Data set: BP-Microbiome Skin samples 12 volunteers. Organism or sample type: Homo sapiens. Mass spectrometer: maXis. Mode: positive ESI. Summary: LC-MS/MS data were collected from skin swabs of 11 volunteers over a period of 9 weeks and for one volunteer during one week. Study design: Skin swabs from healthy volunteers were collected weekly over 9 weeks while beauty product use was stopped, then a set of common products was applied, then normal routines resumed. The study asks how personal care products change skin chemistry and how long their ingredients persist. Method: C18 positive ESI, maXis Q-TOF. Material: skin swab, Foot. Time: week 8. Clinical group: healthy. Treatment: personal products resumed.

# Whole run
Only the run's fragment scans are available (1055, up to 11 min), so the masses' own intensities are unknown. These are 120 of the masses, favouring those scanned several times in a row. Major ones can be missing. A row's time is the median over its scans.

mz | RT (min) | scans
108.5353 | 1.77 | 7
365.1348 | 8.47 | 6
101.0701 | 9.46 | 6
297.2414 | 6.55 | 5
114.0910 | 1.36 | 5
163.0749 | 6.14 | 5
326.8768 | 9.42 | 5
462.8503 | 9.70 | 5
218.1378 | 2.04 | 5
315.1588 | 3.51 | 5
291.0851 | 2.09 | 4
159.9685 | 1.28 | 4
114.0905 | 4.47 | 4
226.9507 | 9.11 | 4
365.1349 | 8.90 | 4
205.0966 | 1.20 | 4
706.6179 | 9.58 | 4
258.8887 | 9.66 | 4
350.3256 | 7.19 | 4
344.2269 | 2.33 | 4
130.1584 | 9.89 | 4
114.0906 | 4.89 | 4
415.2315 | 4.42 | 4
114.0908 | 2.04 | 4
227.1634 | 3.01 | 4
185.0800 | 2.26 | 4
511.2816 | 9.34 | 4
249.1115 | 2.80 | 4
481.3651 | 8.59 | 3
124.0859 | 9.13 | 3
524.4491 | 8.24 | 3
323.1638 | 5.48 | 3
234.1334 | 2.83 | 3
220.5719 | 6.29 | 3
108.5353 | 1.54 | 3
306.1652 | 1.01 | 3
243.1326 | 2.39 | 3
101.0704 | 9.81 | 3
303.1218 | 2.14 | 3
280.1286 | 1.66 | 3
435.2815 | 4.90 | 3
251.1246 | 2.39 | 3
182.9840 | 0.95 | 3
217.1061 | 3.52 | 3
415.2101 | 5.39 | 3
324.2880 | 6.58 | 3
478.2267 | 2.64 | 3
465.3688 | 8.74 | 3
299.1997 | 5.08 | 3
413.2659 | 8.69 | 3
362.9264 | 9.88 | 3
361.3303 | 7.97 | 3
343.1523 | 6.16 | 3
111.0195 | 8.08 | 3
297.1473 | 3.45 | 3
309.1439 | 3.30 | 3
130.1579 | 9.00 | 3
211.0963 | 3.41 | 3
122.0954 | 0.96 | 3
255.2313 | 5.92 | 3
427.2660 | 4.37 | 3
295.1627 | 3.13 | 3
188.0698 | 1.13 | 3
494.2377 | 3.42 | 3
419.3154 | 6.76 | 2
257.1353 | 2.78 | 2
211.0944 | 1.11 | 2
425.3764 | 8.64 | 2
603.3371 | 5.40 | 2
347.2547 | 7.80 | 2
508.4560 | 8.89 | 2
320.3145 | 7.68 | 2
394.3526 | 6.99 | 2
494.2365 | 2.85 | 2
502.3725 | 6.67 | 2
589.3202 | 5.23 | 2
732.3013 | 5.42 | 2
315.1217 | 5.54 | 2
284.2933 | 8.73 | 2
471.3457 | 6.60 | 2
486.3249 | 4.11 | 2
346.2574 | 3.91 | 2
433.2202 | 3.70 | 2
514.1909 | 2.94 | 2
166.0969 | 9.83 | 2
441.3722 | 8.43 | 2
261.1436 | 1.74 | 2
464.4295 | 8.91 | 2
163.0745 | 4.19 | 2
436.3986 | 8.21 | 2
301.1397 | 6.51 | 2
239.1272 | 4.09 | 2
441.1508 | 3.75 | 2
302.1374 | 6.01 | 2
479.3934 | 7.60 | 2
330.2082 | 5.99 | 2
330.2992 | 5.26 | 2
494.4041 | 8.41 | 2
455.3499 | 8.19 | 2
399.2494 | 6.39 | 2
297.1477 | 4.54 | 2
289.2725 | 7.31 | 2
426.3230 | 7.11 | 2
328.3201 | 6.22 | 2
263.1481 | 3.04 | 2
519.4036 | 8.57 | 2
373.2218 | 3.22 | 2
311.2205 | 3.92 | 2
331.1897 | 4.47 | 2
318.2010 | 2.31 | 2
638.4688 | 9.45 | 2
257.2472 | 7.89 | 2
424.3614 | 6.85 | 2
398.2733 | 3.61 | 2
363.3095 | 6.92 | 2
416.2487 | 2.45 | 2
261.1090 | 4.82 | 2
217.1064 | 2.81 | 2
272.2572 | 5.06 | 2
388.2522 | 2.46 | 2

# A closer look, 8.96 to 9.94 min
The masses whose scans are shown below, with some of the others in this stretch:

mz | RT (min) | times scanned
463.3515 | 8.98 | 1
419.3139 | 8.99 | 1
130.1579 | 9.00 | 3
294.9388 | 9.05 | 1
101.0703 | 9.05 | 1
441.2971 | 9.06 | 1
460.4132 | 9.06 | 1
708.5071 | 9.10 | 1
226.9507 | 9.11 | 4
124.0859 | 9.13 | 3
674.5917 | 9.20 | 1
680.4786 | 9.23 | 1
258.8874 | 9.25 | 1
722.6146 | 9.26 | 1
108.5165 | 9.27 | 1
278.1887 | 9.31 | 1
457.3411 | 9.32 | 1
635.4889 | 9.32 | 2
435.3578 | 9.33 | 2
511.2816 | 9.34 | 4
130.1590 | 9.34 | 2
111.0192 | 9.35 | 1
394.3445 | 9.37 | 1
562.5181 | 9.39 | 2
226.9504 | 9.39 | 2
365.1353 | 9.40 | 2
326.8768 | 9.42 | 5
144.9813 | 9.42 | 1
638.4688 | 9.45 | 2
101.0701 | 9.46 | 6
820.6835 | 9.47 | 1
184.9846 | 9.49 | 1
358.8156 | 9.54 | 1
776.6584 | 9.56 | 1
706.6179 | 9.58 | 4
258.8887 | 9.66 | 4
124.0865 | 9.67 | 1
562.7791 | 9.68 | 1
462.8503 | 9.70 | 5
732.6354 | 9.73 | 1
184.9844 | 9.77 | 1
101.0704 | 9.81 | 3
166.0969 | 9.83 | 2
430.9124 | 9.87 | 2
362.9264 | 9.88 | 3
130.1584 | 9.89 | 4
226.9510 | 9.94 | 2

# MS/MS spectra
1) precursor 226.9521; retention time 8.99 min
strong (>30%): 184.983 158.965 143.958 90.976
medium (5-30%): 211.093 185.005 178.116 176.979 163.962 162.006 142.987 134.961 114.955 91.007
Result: Reads as salt cluster ion. A better scan would help confirm this. (p = 0.78)

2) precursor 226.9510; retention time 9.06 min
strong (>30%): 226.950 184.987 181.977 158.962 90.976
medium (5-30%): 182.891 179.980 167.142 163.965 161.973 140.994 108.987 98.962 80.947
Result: Reads as salt cluster ion. A better scan would help confirm this. (p = 0.78)

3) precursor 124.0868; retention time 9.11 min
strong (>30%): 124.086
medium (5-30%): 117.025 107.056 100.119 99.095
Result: Ion formula probably C6H10N3+.

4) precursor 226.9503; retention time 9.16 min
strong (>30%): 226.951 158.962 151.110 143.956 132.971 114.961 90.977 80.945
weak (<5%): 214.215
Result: Reads as salt cluster ion. A better scan would help confirm this. (p = 0.77)

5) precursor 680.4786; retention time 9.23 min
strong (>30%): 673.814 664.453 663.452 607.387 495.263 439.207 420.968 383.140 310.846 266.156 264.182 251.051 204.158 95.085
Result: Ion formula probably C42H67NO4P+. A better scan would help confirm this.

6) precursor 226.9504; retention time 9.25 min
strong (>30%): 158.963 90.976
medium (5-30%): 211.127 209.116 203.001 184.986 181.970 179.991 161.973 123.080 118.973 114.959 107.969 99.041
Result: Reads as salt cluster ion. A better scan would help confirm this. (p = 0.78)

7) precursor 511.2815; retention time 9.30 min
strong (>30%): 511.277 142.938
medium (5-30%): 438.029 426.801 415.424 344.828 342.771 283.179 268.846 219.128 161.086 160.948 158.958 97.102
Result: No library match. Formula: undetermined. Fragments with one fitting formula: 97.102 C7H13+.

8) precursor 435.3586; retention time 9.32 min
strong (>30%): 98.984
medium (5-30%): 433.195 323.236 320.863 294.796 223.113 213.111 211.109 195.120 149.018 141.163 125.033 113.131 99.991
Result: [M+H]+ of C24H51O4P; best candidate, uncertain: Tris(2-ethylhexyl)phosphate, CCCCC(CC)COP(=O)(OCC(CC)CCCC)OCC(CC)CCCC. (p = 0.56). Class: Organic phosphoric acids and derivatives.
Structure candidates for C24H51O4P [M+H]+, most likely first: 0.56 Tris(2-ethylhexyl)phosphate, CCCCC(CC)COP(=O)(OCC(CC)CCCC)OCC(CC)CCCC; 0.07 trioctyl phosphate, CCCCCCCCOP(=O)(OCCCCCCCC)OCCCCCCCC; 0.37 other
Peak assignments: 98.984: H4O4P+; 113.131: C8H17+; 141.163: C10H21+; 211.109: C8H20O4P+; 323.236: C16H36O4P+ (loss of C8H16)

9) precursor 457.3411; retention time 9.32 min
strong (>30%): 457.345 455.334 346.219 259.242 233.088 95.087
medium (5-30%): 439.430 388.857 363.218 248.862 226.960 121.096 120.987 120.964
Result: Comes out with scan 8, and the two masses fit one molecule, C24H51O4P, as [M+H]+ there and [M+Na]+ here. The ion is then C24H51NaO4P+.

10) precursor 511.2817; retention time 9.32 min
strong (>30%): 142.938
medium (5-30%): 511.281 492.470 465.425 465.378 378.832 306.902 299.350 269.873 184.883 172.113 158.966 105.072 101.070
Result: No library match. Formula: undetermined. Fragments with one fitting formula: 172.113 C12H14N+, 101.070 C4H9N2O+.

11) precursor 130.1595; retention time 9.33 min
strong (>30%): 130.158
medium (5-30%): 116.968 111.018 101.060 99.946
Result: The ion is C8H20N+. A better scan would help confirm this.

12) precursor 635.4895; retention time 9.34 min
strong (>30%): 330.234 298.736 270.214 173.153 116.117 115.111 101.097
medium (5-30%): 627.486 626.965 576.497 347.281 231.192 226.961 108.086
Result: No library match. Formula: undetermined. Fragments with one fitting formula: 101.097 C6H13O+.

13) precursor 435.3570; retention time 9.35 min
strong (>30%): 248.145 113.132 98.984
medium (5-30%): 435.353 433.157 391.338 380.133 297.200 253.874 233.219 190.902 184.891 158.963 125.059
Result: The ion is C24H52O4P+. A better scan would help confirm this. Much of the strong signal is not assigned to this ion.

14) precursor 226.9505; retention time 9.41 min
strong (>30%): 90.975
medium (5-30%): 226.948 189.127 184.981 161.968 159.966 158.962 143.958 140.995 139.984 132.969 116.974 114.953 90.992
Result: Reads as salt cluster ion. A better scan would help confirm this. (p = 0.95)

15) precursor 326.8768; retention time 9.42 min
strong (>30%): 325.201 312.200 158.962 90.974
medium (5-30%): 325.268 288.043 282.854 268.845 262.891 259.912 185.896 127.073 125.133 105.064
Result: Reads as inorganic or metal-containing ion. A better scan would help confirm this. (p = 0.76)

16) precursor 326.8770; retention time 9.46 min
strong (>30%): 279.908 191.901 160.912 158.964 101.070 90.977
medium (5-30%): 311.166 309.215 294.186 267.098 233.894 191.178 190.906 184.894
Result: Reads as inorganic or metal-containing ion. A better scan would help confirm this. (p = 0.77)

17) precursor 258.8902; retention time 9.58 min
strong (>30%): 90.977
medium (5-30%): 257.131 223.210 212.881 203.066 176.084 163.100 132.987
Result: Reads as inorganic or metal-containing ion. A better scan would help confirm this. (p = 0.65)

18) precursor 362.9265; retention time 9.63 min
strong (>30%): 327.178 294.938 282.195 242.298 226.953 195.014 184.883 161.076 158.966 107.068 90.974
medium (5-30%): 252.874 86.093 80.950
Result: Reads as salt cluster ion. A better scan would help confirm this. (p = 0.78)

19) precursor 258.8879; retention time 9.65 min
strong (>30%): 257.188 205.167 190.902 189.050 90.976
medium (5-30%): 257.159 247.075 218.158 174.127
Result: Reads as inorganic or metal-containing ion. A better scan would help confirm this. (p = 0.78)

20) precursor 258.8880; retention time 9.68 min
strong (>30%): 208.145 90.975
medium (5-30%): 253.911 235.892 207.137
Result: Ion formula probably C7H3Cl4O2+. A better scan would help confirm this. Much of the strong signal is not assigned to this ion.

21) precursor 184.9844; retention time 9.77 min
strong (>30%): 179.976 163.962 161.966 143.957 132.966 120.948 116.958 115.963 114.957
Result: Reads as inorganic or metal-containing ion. (p = 0.80)

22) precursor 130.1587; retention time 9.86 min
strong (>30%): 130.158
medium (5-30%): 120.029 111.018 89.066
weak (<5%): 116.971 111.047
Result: Ion formula probably C8H20N+. A better scan would help confirm this.

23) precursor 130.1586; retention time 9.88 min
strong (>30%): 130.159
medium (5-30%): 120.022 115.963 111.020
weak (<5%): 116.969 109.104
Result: Ion formula probably C8H20N+.

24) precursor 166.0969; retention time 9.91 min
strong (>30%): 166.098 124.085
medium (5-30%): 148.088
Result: Ion formula probably C8H12N3O+. A better scan would help confirm this.

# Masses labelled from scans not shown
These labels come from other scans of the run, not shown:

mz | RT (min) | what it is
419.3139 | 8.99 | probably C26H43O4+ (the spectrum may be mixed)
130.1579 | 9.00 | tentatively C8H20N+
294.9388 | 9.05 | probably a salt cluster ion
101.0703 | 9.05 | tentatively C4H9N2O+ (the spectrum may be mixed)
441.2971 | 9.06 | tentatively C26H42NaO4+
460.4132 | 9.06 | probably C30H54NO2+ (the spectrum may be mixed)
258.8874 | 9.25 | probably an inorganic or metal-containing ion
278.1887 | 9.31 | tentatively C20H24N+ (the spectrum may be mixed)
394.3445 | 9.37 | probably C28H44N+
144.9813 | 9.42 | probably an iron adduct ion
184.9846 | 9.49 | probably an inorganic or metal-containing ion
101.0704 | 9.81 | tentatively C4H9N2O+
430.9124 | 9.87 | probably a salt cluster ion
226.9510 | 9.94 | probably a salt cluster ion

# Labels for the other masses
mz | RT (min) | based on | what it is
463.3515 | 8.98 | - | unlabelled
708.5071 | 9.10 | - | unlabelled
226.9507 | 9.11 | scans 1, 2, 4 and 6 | probably a salt cluster ion
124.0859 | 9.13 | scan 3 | tentatively C6H10N3+
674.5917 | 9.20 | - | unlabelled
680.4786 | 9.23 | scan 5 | tentatively C42H67NO4P+
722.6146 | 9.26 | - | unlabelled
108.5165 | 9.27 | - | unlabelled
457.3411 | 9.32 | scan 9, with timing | probably [M+Na]+ of the molecule that gives 435.3578 (tentatively Tris(2-ethylhexyl)phosphate), usually a lab contaminant
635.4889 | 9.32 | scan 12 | unlabelled
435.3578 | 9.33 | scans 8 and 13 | tentatively Tris(2-ethylhexyl)phosphate, C24H51O4P [M+H]+, usually a lab contaminant
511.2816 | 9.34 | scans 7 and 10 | unlabelled
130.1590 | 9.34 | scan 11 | probably C8H20N+
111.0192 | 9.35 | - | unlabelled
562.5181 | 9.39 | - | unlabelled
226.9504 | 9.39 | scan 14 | probably a salt cluster ion
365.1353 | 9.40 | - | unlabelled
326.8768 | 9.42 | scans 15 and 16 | probably an inorganic or metal-containing ion
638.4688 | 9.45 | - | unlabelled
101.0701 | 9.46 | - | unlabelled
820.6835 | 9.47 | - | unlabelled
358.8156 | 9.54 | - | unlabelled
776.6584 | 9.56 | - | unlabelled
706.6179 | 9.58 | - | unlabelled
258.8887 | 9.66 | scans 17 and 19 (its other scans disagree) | probably an inorganic or metal-containing ion
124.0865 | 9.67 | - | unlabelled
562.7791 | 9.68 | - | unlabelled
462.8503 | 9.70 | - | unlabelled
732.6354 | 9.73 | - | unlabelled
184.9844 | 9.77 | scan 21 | probably an inorganic or metal-containing ion
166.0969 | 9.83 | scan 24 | tentatively C8H12N3O+
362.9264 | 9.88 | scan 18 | probably a salt cluster ion
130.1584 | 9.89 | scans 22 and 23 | tentatively C8H20N+

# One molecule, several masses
- At 9.33 min, 2 masses probably come from one molecule, tentatively Tris(2-ethylhexyl)phosphate (C24H51O4P), usually a lab contaminant: 435.3578 [M+H]+ and 457.3411 [M+Na]+.